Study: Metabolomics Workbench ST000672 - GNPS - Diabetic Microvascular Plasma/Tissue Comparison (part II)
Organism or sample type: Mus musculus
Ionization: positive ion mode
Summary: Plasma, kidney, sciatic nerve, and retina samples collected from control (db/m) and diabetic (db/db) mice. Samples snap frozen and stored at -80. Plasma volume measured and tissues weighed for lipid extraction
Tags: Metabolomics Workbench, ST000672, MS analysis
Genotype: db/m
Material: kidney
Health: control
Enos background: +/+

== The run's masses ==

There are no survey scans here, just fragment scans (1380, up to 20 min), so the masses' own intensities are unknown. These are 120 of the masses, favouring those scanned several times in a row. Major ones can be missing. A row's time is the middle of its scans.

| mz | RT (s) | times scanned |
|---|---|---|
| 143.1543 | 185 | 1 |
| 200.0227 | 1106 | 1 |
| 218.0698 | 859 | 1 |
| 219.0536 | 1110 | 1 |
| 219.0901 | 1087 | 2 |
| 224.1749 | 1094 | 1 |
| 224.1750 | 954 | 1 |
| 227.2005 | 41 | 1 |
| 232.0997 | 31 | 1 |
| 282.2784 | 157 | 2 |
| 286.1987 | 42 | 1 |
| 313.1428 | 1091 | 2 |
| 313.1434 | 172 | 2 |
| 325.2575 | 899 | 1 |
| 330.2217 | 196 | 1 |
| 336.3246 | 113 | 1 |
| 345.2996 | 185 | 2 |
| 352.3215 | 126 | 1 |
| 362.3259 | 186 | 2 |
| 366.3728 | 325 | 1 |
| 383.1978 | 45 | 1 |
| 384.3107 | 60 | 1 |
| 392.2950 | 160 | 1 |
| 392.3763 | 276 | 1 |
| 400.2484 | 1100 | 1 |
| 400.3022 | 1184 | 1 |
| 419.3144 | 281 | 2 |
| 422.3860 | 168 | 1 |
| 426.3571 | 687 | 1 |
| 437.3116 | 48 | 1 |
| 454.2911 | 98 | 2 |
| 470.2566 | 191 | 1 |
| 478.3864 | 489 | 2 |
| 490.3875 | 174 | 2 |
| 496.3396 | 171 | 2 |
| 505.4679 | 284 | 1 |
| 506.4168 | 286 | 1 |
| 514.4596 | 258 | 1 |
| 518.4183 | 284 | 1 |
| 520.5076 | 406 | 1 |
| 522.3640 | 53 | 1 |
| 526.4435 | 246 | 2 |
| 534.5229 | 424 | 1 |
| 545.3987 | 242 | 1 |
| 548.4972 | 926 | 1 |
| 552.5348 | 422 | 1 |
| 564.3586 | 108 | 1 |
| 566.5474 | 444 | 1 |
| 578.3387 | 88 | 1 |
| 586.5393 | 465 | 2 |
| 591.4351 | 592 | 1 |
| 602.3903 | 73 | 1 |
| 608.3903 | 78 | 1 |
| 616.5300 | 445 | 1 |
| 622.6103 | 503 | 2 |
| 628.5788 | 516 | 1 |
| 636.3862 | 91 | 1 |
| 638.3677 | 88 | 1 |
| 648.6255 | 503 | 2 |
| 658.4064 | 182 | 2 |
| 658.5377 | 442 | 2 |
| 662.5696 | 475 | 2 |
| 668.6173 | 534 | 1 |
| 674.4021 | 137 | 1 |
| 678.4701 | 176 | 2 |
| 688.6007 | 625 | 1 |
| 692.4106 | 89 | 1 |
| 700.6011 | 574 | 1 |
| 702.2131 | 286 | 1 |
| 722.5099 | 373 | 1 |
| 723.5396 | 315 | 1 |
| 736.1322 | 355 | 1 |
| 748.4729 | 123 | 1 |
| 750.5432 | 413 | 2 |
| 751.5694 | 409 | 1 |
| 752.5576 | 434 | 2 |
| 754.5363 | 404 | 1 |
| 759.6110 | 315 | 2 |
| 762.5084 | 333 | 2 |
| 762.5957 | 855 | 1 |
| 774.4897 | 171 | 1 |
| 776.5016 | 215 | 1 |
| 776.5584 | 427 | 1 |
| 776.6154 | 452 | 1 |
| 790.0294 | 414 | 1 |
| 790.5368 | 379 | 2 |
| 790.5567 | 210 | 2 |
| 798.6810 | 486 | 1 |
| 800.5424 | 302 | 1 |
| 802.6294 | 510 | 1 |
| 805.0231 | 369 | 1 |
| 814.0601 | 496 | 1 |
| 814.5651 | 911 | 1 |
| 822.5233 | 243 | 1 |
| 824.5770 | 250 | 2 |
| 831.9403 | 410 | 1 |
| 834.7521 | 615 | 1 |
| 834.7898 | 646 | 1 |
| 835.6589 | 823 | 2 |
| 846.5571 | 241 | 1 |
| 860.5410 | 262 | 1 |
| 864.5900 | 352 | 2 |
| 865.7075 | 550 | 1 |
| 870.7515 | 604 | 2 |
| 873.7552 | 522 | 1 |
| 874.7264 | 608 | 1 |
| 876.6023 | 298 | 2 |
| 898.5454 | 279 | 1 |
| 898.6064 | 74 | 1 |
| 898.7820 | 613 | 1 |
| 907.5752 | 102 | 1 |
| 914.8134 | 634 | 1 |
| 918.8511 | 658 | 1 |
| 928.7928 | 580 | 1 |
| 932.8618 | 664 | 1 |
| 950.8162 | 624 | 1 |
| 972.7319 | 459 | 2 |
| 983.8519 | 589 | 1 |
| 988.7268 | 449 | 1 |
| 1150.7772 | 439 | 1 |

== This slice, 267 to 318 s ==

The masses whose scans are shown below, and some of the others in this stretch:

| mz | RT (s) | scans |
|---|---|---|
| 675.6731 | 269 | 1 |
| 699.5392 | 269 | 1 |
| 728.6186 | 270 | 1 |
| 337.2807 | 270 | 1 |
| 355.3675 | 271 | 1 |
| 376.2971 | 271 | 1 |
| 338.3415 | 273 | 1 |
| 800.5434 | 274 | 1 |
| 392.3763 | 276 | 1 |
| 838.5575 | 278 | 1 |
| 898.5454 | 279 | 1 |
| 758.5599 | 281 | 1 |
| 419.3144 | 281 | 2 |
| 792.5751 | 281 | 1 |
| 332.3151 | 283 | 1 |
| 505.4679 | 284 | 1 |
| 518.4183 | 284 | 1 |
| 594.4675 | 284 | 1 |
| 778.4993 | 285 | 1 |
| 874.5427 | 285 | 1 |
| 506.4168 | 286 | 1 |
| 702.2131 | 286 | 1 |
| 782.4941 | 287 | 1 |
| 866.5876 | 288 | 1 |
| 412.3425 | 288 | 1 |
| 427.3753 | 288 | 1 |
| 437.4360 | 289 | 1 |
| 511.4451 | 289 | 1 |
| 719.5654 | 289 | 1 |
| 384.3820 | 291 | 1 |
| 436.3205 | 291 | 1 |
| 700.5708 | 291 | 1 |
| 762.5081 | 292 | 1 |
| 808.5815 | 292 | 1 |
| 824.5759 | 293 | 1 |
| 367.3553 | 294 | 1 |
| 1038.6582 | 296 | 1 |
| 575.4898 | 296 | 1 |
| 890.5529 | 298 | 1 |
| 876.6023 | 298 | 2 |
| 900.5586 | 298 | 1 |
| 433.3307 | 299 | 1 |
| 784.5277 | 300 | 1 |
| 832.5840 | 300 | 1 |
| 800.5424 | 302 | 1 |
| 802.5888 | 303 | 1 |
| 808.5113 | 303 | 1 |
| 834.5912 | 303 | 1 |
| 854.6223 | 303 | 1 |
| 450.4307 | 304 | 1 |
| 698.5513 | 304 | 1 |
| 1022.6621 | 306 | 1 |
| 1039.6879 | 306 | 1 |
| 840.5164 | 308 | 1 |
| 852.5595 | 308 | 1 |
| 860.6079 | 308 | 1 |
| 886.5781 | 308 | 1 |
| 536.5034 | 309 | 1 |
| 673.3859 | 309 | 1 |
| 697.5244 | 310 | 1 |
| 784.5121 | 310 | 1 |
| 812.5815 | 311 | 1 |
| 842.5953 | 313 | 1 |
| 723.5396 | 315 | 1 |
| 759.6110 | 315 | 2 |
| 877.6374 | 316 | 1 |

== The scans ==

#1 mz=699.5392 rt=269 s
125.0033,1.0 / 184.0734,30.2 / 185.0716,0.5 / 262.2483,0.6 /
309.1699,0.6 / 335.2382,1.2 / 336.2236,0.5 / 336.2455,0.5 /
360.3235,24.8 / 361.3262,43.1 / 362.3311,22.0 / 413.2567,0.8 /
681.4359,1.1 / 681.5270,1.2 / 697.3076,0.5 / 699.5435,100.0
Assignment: Fragments are those of a sphingomyelin. Mass fits SM 34:3;O2, C39H75N2O6P, as [M+H]+.

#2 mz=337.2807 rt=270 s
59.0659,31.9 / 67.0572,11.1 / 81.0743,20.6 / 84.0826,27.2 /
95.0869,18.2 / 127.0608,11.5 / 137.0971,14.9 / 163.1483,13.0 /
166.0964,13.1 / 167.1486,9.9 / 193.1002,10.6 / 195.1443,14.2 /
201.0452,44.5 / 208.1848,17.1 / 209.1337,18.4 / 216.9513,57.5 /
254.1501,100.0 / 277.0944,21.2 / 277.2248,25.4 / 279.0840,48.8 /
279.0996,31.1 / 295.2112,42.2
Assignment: Small ions: 137.0971 C9H13O+.

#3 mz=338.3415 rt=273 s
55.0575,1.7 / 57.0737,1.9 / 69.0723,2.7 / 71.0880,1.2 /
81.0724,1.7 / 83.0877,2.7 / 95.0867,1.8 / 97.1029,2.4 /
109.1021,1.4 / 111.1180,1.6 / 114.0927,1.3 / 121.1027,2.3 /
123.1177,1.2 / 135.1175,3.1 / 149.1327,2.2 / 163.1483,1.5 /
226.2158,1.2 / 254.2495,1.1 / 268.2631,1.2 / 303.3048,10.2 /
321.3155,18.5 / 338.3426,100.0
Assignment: Composition C22H44NO+; not identified further. Likely class: Fatty Acyls.
Peak formulas, by exact mass:
  338.3426 = C22H44NO+ precursor
  321.3155 = C22H41O+ (loss of NH3)
  303.3048 = C22H39+ (loss of H2O + NH3)
  268.2631 = C17H34NO+ (loss of C5H10)
  254.2495 = C16H32NO+ (loss of C6H12)
  226.2158 = C14H28NO+
  163.1483 = C12H19+
  149.1327 = C11H17+
  135.1175 = C10H15+
  123.1177 = C9H15+
  111.1180 = C8H15+
  109.1021 = C8H13+

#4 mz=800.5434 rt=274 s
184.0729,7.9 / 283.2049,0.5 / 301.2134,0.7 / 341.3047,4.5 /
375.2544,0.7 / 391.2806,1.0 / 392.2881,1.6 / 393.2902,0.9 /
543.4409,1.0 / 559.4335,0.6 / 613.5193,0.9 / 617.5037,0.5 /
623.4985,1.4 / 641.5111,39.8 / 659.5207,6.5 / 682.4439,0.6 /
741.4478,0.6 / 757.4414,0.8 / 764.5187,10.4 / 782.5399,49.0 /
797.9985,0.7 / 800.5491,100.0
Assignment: Tentative composition C43H79NO10P+.

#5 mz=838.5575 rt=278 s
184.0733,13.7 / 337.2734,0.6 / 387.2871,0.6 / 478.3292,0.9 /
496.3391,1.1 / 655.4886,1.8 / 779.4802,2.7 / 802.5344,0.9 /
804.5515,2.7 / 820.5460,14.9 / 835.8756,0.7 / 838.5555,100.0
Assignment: Likely formula C46H80NO10P ([M+H]+, ion C46H81NO10P+). Likely class: Glycerophospholipids.
Peak formulas, by exact mass:
  838.5555 = C46H81NO10P+ precursor
  820.5460 = C46H79NO9P+ (loss of H2O)
  802.5344 = C46H77NO8P+ (loss of 2 H2O)
  496.3391 = C24H51NO7P+
  478.3292 = C24H49NO6P+
  337.2734 = C21H37O3+

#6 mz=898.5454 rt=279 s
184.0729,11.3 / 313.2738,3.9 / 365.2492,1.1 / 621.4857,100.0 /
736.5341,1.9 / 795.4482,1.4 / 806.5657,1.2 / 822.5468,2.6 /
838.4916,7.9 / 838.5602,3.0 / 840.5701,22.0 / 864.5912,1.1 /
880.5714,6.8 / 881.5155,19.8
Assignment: [M+NH4]+ of PI 38:7, C47H77O13P (rule-based lipid annotation).
Peak formulas, by exact mass:
  881.5155 = C47H78O13P+ (loss of NH3)
  838.4916 = C44H73NO12P+ (loss of C3H8O)

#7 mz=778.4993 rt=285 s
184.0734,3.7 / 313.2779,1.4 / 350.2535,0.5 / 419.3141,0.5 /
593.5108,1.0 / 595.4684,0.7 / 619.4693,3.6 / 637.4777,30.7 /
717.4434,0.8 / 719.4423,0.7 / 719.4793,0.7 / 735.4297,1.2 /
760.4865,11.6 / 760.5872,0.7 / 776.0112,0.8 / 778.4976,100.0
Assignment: Tentative composition C43H73NO9P+.

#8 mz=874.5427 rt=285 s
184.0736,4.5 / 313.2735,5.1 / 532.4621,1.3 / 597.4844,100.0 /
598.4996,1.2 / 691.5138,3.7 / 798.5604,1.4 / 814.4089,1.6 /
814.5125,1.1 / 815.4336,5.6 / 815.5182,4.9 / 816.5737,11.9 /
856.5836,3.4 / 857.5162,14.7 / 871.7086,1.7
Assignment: phosphatidylinositol; PI 36:5; C45H77O13P; [M+NH4]+.
Peak formulas, by exact mass:
  857.5162 = C45H78O13P+ (loss of NH3)
  597.4844 = C32H70O7P+
  313.2735 = C19H37O3+

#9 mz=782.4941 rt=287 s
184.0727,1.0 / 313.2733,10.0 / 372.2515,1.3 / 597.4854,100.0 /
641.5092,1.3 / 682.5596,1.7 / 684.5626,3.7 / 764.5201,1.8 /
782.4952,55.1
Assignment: Level 3: PS 36:5 | C42H72NO10P | [M+H]+.
Peak formulas, by exact mass:
  782.4952 = C42H73NO10P+ precursor
  313.2733 = C19H37O3+

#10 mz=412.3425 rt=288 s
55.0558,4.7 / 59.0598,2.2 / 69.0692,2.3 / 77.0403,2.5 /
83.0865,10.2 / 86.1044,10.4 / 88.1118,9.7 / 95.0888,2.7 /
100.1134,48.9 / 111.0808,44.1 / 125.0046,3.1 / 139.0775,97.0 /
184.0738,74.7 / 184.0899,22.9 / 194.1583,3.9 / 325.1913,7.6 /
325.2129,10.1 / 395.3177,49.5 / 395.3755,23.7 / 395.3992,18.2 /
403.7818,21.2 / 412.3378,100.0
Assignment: Neutral losses: NH3 to 395.3177. Small ions: 111.0808 C7H11O+, 88.1118 C5H14N+, 83.0865 C6H11+.

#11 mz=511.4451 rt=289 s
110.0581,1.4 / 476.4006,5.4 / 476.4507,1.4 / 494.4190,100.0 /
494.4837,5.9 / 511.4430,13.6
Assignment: Tentative composition C30H59N2O4+.
Peak formulas, by exact mass:
  511.4430 = C30H59N2O4+ precursor
  494.4190 = C30H56NO4+ (loss of NH3)

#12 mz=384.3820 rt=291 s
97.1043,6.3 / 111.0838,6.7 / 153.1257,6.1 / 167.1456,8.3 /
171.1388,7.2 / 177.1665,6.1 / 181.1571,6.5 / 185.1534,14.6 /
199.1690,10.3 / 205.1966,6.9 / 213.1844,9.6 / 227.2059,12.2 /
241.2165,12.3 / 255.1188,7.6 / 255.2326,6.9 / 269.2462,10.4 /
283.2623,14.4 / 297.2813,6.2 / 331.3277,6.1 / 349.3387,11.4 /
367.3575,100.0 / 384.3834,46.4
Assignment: Composition C24H50NO2+; not identified further. Likely class: Fatty Acyls.
Peak formulas, by exact mass:
  384.3834 = C24H50NO2+ precursor
  367.3575 = C24H47O2+ (loss of NH3)
  283.2623 = C18H35O2+
  269.2462 = C17H33O2+
  255.2326 = C16H31O2+
  241.2165 = C15H29O2+
  213.1844 = C13H25O2+
  205.1966 = C15H25+
  199.1690 = C12H23O2+
  185.1534 = C11H21O2+
  171.1388 = C10H19O2+

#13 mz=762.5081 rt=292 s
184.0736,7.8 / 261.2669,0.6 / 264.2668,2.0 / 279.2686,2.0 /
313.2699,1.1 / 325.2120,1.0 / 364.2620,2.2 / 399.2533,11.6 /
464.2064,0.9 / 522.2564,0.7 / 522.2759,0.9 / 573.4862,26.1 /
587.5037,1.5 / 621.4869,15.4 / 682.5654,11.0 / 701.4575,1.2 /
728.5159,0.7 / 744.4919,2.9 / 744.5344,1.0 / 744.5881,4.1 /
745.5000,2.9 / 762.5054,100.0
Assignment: Tentative composition C43H73NO8P+. A better scan would help confirm this.
Peak formulas, by exact mass:
  762.5054 = C43H73NO8P+ precursor
  701.4575 = C41H66O7P+ (loss of C2H7NO)
  587.5037 = C38H67O4+
  573.4862 = C37H65O4+
  279.2686 = C19H35O+

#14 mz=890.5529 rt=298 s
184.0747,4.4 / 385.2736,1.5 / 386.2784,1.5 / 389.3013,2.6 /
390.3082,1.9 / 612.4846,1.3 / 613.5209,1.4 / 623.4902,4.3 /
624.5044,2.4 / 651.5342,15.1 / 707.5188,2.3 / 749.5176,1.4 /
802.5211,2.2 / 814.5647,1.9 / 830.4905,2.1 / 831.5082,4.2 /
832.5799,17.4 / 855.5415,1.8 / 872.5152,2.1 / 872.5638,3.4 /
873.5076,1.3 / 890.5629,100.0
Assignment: Tentative composition C47H82NNaO11P+. This ion alone may not settle the call.
Peak formulas, by exact mass:
  890.5629 = C47H82NNaO11P+ precursor
  831.5082 = C44H75NNaO10P+•
  830.4905 = C44H74NNaO10P+ (loss of C3H8O)
  814.5647 = C44H81NO10P+ (loss of C3HNaO)
  389.3013 = C23H42NaO3+
  386.2784 = C19H42NNaO3P+

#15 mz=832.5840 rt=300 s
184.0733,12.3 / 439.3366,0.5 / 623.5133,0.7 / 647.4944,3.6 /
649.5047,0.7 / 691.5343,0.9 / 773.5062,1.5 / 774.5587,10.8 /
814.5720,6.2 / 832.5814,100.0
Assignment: Likely formula C48H82NO8P ([M+H]+, ion C48H83NO8P+). Likely class: Glycerophospholipids.
Peak formulas, by exact mass:
  832.5814 = C48H83NO8P+ precursor
  814.5720 = C48H81NO7P+ (loss of H2O)
  774.5587 = C46H79O7P+•
  691.5343 = C45H71O5+
  647.4944 = C42H65NO4+•

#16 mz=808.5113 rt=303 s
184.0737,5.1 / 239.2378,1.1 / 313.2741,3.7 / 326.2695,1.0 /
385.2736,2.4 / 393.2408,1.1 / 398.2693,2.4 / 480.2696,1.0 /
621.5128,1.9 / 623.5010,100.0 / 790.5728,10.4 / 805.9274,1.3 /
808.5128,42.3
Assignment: Lipid: PS 38:6 (C44H74NO10P, [M+H]+). Sum composition; the individual chains are not resolved.

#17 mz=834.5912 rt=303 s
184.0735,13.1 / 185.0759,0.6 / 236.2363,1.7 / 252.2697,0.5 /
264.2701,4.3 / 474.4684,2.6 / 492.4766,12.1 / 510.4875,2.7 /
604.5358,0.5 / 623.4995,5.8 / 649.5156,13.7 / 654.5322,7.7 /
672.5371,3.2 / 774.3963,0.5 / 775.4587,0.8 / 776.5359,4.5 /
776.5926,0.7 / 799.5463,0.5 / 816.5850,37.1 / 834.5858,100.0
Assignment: Neutral losses: H2O to 816.5850, C6H12O6 to 654.5322.

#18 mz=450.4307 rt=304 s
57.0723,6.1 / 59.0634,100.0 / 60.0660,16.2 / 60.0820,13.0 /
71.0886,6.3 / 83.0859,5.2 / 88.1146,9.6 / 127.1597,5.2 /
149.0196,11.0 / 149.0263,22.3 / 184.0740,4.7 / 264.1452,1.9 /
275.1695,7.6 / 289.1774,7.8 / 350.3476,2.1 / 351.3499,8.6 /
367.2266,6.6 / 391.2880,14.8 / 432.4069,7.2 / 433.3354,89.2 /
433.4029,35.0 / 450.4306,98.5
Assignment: Tentative composition C29H56NO2+.

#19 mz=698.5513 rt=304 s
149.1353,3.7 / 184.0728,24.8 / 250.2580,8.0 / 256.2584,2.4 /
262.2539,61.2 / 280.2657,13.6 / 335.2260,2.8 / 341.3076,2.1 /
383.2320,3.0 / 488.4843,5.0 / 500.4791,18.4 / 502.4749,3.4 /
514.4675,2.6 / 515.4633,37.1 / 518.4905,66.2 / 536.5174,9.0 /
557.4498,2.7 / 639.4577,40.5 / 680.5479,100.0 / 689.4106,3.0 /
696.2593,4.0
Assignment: Likely formula C40H75NO8 ([M+H]+, ion C40H76NO8+). Likely class: Sphingolipids.
Peak formulas, by exact mass:
  680.5479 = C40H74NO7+ (loss of H2O)
  488.4843 = C33H62NO+
  262.2539 = C18H32N+

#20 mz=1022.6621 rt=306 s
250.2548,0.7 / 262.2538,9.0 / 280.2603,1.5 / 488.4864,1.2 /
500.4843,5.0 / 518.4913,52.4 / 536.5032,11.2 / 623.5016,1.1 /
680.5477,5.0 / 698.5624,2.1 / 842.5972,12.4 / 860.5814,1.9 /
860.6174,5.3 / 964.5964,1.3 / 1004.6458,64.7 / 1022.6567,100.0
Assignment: Composition C52H96NO18+; not identified further.

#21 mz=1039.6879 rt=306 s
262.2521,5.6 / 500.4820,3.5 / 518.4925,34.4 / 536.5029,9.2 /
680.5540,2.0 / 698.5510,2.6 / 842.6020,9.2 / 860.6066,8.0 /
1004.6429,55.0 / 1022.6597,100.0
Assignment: [M+NH4]+ of C52H95NO18; a weak lead is CCCCCCCCCC=CCCC=CC(O)C(COC1OC(CO)C(OC2OC(CO)C(OC3OC(CO)C(O)C(O)C3O)C(O)C2O)C(O)C1O)NC(=O)CCCCCCCCCCCCCCC or something close to it. Likely class: Sphingolipids.
Peak formulas, by exact mass:
  1022.6597 = C52H96NO18+ (loss of NH3)
  842.6020 = C46H84NO12+
  518.4925 = C34H64NO2+
  262.2521 = C18H32N+
Structure candidates for C52H95NO18 [M+NH4]+, most likely first:
  CCCCCCCCCC=CCCC=CC(O)C(COC1OC(CO)C(OC2OC(CO)C(OC3OC(CO)C(O)C(O)C3O)C(O)C2O)C(O)C1O)NC(=O)CCCCCCCCCCCCCCC: 0.28
  iGb3Cer d18:0/16:2, CCCC=CCC=CCCCCCCCC(=O)NC(COC1OC(CO)C(OC2OC(CO)C(O)C(OC3OC(CO)C(O)C(O)C3O)C2O)C(O)C1O)C(O)CCCCCCCCCCCCCCC: 0.08
  none of these: 0.64

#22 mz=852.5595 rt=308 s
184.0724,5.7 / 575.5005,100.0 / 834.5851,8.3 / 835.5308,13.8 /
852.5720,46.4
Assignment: Composition C43H83NO13P+; not identified further. A better scan would help confirm this.

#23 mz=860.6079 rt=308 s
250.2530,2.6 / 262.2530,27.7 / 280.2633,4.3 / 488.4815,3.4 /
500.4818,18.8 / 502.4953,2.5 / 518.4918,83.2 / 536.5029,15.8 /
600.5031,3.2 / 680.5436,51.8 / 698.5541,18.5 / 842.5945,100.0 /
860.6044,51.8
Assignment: C46H85NO13, seen as [M+H]+: Hex2Cer 18:2;O2/16:0. Belongs to dihexosylceramide.
Peak formulas, by exact mass:
  860.6044 = C46H86NO13+ precursor
  536.5029 = C34H66NO3+
  518.4918 = C34H64NO2+
  500.4818 = C34H62NO+
  488.4815 = C33H62NO+
  280.2633 = C18H34NO+
  262.2530 = C18H32N+
  250.2530 = C17H32N+

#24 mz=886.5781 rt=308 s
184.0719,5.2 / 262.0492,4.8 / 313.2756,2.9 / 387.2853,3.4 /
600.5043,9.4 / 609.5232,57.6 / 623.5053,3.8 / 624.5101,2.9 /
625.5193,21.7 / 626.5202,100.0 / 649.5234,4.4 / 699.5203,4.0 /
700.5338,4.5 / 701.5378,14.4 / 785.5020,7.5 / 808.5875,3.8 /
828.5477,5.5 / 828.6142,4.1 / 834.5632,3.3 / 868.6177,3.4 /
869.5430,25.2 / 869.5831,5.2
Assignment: Tentative composition C45H86NNaO12P+. This ion alone may not settle the call.
Peak formulas, by exact mass:
  785.5020 = C42H74O11P+

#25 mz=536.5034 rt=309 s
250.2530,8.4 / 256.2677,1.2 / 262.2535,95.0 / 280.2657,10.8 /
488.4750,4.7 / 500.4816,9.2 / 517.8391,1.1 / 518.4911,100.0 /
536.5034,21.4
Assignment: Composition C34H66NO3+; not identified further. Likely class: Sphingolipids.
Peak formulas, by exact mass:
  536.5034 = C34H66NO3+ precursor
  518.4911 = C34H64NO2+ (loss of H2O)
  500.4816 = C34H62NO+ (loss of 2 H2O)
  262.2535 = C18H32N+
  250.2530 = C17H32N+

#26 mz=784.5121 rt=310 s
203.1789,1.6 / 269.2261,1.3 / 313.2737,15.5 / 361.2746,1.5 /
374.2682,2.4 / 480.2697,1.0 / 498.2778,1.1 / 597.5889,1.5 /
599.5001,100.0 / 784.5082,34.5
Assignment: Level 3: PS 36:4 | C42H74NO10P | [M+H]+.
Peak formulas, by exact mass:
  784.5082 = C42H75NO10P+ precursor
  313.2737 = C19H37O3+

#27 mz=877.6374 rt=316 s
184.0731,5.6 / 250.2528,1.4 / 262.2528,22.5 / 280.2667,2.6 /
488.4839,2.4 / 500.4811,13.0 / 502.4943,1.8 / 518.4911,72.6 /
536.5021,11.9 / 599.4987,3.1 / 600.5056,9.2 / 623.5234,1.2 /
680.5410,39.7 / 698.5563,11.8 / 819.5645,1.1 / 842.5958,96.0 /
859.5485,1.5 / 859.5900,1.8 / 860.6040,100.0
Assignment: Composition C46H89N2O13+; not identified further. Likely class: Sphingolipids.
Peak formulas, by exact mass:
  842.5958 = C46H84NO12+ (loss of H2O + NH3)
  698.5563 = C40H76NO8+
  536.5021 = C34H66NO3+
  518.4911 = C34H64NO2+
  262.2528 = C18H32N+

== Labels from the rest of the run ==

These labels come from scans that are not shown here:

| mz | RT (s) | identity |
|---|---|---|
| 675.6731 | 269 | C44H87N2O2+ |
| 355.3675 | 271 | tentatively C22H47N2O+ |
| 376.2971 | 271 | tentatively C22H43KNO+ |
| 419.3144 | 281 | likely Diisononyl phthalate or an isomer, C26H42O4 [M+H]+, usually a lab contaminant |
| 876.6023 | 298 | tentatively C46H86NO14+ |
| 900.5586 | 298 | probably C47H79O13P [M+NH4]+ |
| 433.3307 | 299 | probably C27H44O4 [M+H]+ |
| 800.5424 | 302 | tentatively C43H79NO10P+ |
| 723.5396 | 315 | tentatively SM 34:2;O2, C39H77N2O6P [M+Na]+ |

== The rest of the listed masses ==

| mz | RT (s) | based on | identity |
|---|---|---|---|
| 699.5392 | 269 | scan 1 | SM 34:3;O2, C39H75N2O6P [M+H]+ |
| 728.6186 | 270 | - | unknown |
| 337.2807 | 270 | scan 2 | unknown |
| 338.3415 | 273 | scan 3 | C22H44NO+ |
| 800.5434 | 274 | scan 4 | tentatively C43H79NO10P+ |
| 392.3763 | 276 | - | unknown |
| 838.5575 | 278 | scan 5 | probably C46H80NO10P [M+H]+ |
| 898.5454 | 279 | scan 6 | PI 38:7, C47H77O13P [M+NH4]+ |
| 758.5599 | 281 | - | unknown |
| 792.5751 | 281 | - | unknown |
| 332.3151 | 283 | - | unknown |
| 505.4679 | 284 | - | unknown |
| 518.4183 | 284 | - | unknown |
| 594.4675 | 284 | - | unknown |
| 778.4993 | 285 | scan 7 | tentatively C43H73NO9P+ |
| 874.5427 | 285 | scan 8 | PI 36:5, C45H77O13P [M+NH4]+ |
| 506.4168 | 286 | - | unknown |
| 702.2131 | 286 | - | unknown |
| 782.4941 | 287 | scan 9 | PS 36:5, C42H72NO10P [M+H]+ |
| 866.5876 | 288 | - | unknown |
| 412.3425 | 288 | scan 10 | unknown |
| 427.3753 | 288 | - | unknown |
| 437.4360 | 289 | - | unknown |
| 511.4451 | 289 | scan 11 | tentatively C30H59N2O4+ |
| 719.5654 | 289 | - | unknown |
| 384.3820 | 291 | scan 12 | C24H50NO2+ |
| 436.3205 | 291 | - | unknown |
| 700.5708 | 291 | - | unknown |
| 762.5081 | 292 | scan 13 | tentatively C43H73NO8P+ |
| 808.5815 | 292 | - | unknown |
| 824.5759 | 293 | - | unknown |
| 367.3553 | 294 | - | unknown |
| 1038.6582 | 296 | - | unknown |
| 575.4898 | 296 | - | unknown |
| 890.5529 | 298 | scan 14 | tentatively C47H82NNaO11P+ |
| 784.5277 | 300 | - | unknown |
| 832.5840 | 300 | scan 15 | probably C48H82NO8P [M+H]+ |
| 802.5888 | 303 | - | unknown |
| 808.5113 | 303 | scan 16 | PS 38:6, C44H74NO10P [M+H]+ |
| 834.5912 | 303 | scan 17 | unknown |
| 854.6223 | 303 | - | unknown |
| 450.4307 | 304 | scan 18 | tentatively C29H56NO2+ |
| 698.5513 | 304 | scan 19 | probably C40H75NO8 [M+H]+ |
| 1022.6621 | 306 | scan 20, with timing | probably [M+H]+ of the molecule that gives 1039.6879 (C52H95NO18) |
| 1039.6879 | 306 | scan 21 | tentatively CCCCCCCCCC=CCCC=CC(O)C(COC1OC(CO)C(OC2OC(CO)C(OC3OC(CO)C(O)C(O)C3O)C(O)C2O)C(O)C1O)NC(=O)CCCCCCCCCCCCCCC or an isomer, C52H95NO18 [M+NH4]+ |
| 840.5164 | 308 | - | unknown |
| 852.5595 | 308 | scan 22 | probably C43H83NO13P+ |
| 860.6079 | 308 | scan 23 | putatively Hex2Cer 18:2;O2/16:0, C46H85NO13 [M+H]+ |
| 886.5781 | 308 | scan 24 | tentatively C45H86NNaO12P+ |
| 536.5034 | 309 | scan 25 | C34H66NO3+ |
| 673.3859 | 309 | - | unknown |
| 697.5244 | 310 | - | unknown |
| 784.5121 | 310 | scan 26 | PS 36:4, C42H74NO10P [M+H]+ |
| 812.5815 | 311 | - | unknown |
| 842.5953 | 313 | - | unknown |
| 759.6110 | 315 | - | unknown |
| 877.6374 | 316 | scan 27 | C46H89N2O13+ |

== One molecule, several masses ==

- At 306 s, 2 masses probably come from one molecule, tentatively CCCCCCCCCC=CCCC=CC(O)C(COC1OC(CO)C(OC2OC(CO)C(OC3OC(CO)C(O)C(O)C3O)C(O)C2O)C(O)C1O)NC(=O)CCCCCCCCCCCCCCC or an isomer (C52H95NO18): 1039.6879 [M+NH4]+ and 1022.6621 [M+H]+.